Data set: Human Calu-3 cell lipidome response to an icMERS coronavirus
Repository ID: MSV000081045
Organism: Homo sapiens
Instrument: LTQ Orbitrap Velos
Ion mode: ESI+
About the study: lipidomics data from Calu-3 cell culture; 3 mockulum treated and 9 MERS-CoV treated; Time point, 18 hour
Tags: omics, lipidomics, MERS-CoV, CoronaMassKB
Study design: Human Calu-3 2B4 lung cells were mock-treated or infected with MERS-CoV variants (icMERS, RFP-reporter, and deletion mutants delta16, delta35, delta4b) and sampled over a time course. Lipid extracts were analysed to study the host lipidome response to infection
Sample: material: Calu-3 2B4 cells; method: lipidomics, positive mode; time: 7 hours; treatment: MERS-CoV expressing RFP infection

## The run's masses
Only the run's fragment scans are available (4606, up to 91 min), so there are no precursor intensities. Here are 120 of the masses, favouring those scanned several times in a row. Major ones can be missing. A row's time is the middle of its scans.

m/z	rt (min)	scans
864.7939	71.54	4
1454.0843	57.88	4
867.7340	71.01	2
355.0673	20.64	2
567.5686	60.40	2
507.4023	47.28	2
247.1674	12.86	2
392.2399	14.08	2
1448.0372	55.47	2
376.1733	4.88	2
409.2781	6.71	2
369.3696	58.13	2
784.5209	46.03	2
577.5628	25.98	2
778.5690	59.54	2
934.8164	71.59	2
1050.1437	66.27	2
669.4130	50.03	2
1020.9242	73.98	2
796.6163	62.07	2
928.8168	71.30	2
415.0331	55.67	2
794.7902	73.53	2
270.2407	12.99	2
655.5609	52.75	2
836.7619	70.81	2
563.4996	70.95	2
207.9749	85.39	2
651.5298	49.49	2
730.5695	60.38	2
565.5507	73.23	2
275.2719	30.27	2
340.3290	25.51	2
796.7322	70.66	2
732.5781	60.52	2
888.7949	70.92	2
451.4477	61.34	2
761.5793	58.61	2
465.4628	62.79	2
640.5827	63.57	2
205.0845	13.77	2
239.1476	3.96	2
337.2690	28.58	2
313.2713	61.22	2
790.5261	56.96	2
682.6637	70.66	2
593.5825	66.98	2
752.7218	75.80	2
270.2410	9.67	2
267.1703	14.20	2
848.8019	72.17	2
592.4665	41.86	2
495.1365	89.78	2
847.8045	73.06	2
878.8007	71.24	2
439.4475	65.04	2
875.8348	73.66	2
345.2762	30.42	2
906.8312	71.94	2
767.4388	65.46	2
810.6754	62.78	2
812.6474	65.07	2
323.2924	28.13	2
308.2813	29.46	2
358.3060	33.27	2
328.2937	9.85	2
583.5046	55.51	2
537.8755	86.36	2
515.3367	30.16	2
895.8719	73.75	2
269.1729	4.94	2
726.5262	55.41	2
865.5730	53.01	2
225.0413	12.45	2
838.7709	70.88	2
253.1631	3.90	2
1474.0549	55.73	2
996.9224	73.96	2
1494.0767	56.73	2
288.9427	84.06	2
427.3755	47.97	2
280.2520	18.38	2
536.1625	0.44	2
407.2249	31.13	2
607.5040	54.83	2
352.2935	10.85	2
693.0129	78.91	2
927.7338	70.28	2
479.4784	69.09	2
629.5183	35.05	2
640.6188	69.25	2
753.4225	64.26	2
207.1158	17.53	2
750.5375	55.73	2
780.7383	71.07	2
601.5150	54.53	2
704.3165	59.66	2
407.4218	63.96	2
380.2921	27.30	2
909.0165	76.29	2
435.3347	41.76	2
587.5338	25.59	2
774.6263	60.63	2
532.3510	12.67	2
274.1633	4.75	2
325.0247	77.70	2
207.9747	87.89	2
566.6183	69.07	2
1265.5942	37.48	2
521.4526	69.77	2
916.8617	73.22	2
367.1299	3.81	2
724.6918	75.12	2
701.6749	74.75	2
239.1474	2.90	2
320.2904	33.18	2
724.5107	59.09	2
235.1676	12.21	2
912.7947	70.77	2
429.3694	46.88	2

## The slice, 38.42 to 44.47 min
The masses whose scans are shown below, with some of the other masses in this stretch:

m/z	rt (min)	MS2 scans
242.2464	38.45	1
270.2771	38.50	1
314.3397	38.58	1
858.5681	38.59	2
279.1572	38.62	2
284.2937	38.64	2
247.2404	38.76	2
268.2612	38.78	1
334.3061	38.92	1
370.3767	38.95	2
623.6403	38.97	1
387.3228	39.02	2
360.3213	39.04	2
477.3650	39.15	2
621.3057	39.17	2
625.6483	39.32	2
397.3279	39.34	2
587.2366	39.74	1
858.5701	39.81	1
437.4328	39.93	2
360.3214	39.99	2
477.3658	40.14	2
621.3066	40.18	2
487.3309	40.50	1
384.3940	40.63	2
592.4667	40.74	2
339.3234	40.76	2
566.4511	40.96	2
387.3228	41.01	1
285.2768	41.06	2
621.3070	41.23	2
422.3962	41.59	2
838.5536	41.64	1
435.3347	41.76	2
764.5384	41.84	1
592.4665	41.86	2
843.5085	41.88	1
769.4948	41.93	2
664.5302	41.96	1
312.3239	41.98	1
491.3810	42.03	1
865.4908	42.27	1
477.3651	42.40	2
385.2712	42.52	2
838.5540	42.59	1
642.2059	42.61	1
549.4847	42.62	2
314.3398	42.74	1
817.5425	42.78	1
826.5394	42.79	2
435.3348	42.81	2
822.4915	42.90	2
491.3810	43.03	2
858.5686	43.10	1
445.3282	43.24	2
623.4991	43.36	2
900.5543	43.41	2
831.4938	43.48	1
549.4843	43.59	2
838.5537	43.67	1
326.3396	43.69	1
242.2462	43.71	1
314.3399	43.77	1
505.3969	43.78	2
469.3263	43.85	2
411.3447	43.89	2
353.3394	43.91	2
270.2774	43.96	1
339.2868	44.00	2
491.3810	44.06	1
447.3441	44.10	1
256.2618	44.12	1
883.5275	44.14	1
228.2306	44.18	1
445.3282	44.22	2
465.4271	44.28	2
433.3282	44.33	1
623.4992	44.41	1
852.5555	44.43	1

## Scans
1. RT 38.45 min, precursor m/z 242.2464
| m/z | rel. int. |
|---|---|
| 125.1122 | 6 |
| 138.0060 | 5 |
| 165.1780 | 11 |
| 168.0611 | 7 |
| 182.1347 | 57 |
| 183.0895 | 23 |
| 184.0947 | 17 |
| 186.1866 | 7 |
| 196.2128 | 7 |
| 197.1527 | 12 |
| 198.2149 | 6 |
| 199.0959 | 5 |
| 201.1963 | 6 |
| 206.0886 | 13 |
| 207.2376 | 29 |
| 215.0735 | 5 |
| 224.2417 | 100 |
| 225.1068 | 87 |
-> Best ion formula, uncertain: C15H32NO+. A better scan would help confirm this. Some main peaks are unassigned, so the spectrum may be mixed.

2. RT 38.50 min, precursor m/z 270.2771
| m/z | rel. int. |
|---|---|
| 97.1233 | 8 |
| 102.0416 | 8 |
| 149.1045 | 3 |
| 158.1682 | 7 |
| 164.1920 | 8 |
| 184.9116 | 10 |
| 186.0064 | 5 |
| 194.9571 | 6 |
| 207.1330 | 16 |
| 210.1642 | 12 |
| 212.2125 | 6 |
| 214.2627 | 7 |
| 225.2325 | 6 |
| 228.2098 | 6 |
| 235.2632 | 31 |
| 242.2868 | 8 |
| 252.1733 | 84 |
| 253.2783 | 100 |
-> Composition C17H36NO+; not identified further. A better scan would help confirm this. Some main peaks are unassigned, so the spectrum may be mixed.

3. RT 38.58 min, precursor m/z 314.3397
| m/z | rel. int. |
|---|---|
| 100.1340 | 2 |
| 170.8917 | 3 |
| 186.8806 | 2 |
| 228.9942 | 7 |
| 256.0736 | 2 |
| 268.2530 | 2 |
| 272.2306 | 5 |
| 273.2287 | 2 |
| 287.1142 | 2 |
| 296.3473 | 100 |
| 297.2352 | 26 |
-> Best ion formula, uncertain: C20H44NO+. A better scan would help confirm this.

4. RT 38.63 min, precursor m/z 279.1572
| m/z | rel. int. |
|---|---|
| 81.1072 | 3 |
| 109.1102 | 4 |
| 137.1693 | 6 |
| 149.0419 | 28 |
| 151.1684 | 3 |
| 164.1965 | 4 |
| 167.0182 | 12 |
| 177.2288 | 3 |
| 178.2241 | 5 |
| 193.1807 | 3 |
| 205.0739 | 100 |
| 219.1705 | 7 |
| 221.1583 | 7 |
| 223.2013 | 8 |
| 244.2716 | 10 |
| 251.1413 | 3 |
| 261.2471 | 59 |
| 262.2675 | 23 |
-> Composition C16H23O4+; not identified further. A better scan would help confirm this. Some main peaks are unassigned, so the spectrum may be mixed.

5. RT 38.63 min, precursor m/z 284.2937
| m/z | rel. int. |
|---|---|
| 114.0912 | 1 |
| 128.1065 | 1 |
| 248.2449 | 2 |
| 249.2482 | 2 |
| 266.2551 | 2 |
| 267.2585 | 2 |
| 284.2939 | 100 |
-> Best ion formula, uncertain: C18H38NO+.

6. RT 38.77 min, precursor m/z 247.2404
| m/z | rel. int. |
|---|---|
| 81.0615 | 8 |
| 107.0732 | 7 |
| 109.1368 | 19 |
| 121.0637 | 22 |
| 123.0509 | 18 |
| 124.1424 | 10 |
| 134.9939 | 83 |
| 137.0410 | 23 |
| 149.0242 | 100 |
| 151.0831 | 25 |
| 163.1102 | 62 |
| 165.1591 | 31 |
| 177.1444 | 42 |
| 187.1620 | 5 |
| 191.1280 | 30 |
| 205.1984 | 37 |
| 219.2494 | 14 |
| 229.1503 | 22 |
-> Composition C18H31+; not identified further. A better scan would help confirm this. Some main peaks are unassigned, so the spectrum may be mixed.

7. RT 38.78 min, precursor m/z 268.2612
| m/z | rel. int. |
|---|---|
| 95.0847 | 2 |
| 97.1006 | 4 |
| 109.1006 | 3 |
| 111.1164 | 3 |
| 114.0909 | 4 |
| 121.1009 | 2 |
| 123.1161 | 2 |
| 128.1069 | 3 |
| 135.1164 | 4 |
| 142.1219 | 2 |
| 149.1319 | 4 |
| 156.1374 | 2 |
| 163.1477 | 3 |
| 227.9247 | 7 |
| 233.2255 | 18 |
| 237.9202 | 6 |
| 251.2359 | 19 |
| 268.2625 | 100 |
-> A weak lead: FA 17:1 amide, C17H33NO, [M+H]+.
Peaks:
- 95.0847 = C7H11+
- 97.1006 = C7H13+
- 109.1006 = C8H13+
- 111.1164 = C8H15+
- 114.0909 = C6H12NO+
- 121.1009 = C9H13+
- 123.1161 = C9H15+
- 128.1069 = C7H14NO+
- 135.1164 = C10H15+
- 142.1219 = C8H16NO+
- 156.1374 = C9H18NO+
- 233.2255 = C17H29+
- 251.2359 = C17H31O+
- 268.2625 = C17H34NO+ (precursor)

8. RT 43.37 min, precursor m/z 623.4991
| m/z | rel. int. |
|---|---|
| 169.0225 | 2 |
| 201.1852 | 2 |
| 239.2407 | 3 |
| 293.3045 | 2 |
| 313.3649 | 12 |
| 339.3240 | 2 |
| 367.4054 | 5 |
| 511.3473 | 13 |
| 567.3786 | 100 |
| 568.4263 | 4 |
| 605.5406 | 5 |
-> Composition C41H67O4+; not identified further. A better scan would help confirm this. Some main peaks are unassigned, so the spectrum may be mixed.

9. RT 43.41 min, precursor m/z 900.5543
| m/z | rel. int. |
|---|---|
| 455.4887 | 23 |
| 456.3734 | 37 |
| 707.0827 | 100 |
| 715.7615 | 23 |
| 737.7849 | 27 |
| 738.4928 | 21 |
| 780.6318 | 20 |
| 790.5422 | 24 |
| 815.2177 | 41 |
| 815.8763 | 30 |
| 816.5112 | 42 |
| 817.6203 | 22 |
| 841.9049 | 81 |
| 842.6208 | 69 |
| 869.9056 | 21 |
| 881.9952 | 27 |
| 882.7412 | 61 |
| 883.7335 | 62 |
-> Best ion formula, uncertain: C47H83NO13P+. This ion alone may not settle the call.

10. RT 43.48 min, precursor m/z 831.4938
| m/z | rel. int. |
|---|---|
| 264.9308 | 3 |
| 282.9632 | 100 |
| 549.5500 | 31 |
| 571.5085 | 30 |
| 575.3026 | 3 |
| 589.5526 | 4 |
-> A weak lead: PI 32:1, C41H77O13P, [M+Na]+. A better scan would help confirm this.
Peaks:
- 571.5085 = C38H67O3+

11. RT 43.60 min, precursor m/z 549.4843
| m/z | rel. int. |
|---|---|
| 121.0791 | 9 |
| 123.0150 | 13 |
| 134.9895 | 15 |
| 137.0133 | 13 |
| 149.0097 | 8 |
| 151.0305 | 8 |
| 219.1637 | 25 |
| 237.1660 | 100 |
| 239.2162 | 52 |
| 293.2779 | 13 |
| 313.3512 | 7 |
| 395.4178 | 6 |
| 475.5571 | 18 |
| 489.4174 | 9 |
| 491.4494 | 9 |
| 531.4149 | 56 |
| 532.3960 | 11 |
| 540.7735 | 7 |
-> Composition C35H65O4+; not identified further. A better scan would help confirm this.

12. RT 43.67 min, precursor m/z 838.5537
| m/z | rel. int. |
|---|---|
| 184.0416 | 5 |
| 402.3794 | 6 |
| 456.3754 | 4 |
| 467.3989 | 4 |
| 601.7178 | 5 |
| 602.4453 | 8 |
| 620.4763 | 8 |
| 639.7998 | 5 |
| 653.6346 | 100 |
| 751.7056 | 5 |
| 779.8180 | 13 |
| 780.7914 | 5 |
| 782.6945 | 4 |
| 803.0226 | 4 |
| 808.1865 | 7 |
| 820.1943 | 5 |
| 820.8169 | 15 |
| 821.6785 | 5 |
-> Best ion formula, uncertain: C46H81NO10P+. Some main peaks are unassigned, so the spectrum may be mixed.

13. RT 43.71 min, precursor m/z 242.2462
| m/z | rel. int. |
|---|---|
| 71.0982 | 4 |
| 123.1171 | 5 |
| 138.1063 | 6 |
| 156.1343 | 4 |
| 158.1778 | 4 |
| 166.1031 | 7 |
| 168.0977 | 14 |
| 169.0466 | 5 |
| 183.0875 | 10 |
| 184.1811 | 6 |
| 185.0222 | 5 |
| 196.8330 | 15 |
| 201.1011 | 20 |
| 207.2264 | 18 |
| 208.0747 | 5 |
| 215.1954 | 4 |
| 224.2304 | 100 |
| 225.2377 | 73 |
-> Best ion formula, uncertain: C15H32NO+. Some main peaks are unassigned, so the spectrum may be mixed.

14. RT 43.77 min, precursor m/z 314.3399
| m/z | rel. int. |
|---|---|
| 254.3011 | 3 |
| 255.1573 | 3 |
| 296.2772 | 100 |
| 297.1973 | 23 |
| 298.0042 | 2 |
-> Best ion formula, uncertain: C20H44NO+. A better scan would help confirm this.

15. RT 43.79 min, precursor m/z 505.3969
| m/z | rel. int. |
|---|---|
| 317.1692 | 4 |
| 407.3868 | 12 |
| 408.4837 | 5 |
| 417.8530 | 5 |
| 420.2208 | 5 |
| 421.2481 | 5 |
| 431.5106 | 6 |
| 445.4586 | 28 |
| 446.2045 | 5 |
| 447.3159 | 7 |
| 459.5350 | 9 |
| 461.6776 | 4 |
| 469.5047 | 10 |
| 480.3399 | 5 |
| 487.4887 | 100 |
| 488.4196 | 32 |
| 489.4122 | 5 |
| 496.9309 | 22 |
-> Best ion formula, uncertain: C30H53N2O4+. A better scan would help confirm this.

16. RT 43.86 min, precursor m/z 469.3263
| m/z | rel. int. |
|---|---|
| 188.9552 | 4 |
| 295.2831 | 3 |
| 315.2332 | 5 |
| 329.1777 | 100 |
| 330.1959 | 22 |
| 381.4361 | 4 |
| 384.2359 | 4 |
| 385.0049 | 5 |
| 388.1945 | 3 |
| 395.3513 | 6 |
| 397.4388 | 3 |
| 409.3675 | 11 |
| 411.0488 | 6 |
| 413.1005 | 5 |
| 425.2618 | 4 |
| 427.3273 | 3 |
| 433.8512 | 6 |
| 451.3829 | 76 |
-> Best ion formula, uncertain: C28H46NaO4+. A better scan would help confirm this.

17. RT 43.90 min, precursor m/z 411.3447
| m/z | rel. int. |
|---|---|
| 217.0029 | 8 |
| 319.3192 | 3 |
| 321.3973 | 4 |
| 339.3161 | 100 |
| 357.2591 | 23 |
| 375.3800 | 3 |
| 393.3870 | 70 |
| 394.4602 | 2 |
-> Best ion formula, uncertain: C25H47O4+. A better scan would help confirm this. Some main peaks are unassigned, so the spectrum may be mixed.

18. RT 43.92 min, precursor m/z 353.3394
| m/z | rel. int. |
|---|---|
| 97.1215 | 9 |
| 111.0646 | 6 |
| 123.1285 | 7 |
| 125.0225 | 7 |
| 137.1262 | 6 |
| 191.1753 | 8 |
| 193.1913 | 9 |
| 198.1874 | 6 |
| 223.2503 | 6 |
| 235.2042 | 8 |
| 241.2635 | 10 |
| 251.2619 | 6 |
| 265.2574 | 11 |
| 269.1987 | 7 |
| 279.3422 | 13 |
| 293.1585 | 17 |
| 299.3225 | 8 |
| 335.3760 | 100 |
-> Composition C23H45O2+; not identified further. A better scan would help confirm this. Some main peaks are unassigned, so the spectrum may be mixed.

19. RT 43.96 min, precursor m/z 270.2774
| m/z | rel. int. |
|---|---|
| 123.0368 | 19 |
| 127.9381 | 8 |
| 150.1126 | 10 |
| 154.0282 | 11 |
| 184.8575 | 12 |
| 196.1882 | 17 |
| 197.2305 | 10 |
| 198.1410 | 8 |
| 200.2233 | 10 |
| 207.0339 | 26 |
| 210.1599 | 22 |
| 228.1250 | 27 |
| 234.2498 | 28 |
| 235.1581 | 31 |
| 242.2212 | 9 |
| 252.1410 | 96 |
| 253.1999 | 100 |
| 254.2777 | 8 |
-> Best ion formula, uncertain: C17H36NO+. Some main peaks are unassigned, so the spectrum may be mixed.

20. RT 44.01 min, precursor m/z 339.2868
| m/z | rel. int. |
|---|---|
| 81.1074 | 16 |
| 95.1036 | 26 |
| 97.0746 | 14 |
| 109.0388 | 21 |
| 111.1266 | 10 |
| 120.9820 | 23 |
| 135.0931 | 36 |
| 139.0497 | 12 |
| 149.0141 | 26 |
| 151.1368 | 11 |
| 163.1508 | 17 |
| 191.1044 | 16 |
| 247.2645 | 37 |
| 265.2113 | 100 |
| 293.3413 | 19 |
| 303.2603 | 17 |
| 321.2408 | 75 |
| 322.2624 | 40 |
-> Composition C21H39O3+; not identified further. A better scan would help confirm this. Some main peaks are unassigned, so the spectrum may be mixed.

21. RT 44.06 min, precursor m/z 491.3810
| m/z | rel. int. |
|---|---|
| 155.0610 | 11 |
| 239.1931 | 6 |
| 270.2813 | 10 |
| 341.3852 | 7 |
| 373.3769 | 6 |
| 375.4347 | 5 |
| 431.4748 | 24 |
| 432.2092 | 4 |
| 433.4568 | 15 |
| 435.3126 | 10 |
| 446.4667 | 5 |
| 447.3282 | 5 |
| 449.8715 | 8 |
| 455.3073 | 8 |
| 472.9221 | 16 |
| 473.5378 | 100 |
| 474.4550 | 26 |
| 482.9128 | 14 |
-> Best ion formula, uncertain: C29H51N2O4+. A better scan would help confirm this. Some main peaks are unassigned, so the spectrum may be mixed.

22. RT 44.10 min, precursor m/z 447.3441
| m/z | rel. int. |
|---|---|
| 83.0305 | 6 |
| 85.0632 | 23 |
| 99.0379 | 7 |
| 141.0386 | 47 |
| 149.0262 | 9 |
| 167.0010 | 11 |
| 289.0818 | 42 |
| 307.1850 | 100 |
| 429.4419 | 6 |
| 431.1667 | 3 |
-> Best ion formula, uncertain: C28H47O4+. A better scan would help confirm this. Some main peaks are unassigned, so the spectrum may be mixed.

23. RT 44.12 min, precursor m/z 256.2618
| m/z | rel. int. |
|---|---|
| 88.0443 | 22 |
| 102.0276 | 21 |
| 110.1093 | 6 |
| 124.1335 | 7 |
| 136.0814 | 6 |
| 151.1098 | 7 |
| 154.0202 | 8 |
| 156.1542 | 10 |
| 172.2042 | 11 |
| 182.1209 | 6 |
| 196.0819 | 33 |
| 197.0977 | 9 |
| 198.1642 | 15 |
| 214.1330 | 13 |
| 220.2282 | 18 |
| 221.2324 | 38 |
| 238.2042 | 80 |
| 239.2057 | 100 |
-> Best ion formula, uncertain: C16H34NO+. A better scan would help confirm this. Some main peaks are unassigned, so the spectrum may be mixed.

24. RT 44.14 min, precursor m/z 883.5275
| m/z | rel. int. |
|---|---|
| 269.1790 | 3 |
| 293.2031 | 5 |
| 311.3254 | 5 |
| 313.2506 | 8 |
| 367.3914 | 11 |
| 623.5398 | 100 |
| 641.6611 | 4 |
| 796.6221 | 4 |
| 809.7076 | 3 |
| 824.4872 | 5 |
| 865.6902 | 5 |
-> Likely the lipid PI 38:6 (C47H79O13P, [M+H]+). A better scan would help confirm this.
Peaks:
- 313.2506 = C22H33O+
- 367.3914 = C25H51O+
- 623.5398 = C42H71O3+

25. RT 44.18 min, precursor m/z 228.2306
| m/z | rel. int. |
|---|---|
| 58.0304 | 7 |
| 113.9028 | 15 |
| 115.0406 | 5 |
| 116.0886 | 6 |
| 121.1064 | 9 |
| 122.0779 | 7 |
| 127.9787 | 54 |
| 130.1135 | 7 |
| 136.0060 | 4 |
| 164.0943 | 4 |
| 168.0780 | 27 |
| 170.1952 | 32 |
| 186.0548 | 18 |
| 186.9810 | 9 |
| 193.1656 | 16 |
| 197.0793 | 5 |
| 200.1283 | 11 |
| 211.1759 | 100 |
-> Best ion formula, uncertain: C14H30NO+. A better scan would help confirm this. Some main peaks are unassigned, so the spectrum may be mixed.

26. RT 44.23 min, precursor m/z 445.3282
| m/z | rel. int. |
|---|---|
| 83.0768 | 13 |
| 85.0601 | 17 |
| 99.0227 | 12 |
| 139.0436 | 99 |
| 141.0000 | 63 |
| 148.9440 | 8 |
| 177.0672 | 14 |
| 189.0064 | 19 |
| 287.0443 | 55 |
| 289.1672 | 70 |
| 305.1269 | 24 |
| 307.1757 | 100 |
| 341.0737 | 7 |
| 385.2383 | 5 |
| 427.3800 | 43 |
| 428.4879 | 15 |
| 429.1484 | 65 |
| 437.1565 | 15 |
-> Best ion formula, uncertain: C28H45O4+. A better scan would help confirm this. Some main peaks are unassigned, so the spectrum may be mixed.

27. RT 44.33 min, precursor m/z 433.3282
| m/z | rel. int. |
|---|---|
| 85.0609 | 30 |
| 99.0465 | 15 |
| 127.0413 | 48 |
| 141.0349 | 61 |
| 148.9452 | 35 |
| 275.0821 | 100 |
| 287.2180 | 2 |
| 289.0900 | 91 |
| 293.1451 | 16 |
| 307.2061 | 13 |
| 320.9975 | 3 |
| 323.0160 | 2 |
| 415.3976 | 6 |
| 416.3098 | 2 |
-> Best ion formula, uncertain: C27H45O4+. A better scan would help confirm this. Some main peaks are unassigned, so the spectrum may be mixed.

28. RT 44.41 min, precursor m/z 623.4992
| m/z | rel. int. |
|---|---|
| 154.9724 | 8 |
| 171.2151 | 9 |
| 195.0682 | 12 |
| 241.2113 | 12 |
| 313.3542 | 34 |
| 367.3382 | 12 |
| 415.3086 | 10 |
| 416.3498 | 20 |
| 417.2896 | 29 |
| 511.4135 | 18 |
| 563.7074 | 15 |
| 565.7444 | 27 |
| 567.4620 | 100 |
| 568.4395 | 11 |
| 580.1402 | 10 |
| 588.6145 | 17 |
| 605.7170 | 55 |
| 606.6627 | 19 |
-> Composition C41H67O4+; not identified further. A better scan would help confirm this.

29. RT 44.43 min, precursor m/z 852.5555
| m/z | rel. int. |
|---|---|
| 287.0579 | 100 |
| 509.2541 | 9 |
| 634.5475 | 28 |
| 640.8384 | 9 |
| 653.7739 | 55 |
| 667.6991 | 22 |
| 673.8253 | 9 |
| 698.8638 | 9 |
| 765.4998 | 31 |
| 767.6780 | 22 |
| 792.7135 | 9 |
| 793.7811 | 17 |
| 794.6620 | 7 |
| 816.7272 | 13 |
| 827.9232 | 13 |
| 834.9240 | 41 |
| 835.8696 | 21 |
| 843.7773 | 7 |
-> Best ion formula, uncertain: C43H83NO13P+. This ion alone may not settle the call.

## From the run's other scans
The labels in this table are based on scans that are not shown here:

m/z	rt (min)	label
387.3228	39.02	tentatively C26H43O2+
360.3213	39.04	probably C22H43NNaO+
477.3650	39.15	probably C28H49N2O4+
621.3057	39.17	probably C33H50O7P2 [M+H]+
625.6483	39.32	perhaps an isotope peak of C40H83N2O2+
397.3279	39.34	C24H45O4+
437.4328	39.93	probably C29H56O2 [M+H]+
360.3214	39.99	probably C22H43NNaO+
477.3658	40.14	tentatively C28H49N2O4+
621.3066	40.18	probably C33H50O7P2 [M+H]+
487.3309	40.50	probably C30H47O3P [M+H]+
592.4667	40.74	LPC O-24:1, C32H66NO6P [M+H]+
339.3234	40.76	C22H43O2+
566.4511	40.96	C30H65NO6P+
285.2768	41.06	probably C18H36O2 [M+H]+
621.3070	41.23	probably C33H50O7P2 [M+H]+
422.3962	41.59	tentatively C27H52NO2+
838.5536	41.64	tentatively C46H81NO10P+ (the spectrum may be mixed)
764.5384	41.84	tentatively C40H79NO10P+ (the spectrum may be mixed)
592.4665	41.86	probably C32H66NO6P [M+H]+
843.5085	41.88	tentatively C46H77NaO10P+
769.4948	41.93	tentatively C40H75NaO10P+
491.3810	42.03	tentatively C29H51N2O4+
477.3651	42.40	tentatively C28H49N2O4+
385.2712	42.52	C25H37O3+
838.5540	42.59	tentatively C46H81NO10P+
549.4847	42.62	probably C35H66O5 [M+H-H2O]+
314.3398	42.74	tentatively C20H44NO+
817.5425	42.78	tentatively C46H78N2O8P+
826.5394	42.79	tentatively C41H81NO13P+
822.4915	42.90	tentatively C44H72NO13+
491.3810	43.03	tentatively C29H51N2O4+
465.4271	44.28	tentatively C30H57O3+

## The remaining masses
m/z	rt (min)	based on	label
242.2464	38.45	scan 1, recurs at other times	tentatively C15H32NO+ (the spectrum may be mixed) (perhaps background, or a peak's tail)
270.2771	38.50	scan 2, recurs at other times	probably C17H36NO+ (the spectrum may be mixed) (perhaps background, or a peak's tail)
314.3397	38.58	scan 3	tentatively C20H44NO+
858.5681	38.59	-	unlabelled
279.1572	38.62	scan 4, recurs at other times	probably C16H23O4+ (the spectrum may be mixed) (perhaps background, or a peak's tail)
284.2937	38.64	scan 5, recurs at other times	tentatively C18H38NO+ (perhaps background, or a peak's tail)
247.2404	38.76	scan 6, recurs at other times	probably C18H31+ (the spectrum may be mixed) (perhaps background, or a peak's tail)
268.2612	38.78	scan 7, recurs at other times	tentatively FA 17:1 amide, C17H33NO [M+H]+, usually a lab contaminant (perhaps background, or a peak's tail)
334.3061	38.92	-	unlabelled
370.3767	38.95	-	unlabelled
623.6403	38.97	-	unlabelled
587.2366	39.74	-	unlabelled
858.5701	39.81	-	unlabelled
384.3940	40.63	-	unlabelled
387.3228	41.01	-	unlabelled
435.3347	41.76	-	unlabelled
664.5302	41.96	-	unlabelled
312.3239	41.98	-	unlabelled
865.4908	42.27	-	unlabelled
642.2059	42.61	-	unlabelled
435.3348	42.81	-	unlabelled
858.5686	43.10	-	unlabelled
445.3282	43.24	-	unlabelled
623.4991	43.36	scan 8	probably C41H67O4+ (the spectrum may be mixed)
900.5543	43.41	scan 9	tentatively C47H83NO13P+
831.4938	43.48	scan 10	tentatively PI 32:1, C41H77O13P [M+Na]+
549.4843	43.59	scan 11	probably C35H65O4+
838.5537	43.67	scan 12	tentatively C46H81NO10P+ (the spectrum may be mixed)
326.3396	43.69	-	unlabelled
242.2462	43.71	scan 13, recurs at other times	tentatively C15H32NO+ (the spectrum may be mixed) (perhaps background, or a peak's tail)
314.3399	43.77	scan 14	tentatively C20H44NO+
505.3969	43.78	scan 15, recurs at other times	tentatively C30H53N2O4+ (perhaps background, or a peak's tail)
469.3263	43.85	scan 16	tentatively C28H46NaO4+
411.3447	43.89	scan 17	tentatively C25H47O4+ (the spectrum may be mixed)
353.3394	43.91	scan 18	probably C23H45O2+ (the spectrum may be mixed)
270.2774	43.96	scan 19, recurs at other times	tentatively C17H36NO+ (the spectrum may be mixed) (perhaps background, or a peak's tail)
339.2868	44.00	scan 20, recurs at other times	probably C21H39O3+ (the spectrum may be mixed) (perhaps background, or a peak's tail)
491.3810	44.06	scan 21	tentatively C29H51N2O4+ (the spectrum may be mixed)
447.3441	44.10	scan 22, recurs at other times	tentatively C28H47O4+ (the spectrum may be mixed) (perhaps background, or a peak's tail)
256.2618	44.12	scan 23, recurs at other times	tentatively C16H34NO+ (the spectrum may be mixed) (perhaps background, or a peak's tail)
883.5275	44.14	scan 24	likely PI 38:6, C47H79O13P [M+H]+
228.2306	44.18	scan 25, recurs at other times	tentatively C14H30NO+ (the spectrum may be mixed) (perhaps background, or a peak's tail)
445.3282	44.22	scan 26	tentatively C28H45O4+ (the spectrum may be mixed)
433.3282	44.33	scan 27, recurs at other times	tentatively C27H45O4+ (the spectrum may be mixed) (perhaps background, or a peak's tail)
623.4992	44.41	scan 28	probably C41H67O4+
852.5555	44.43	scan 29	tentatively C43H83NO13P+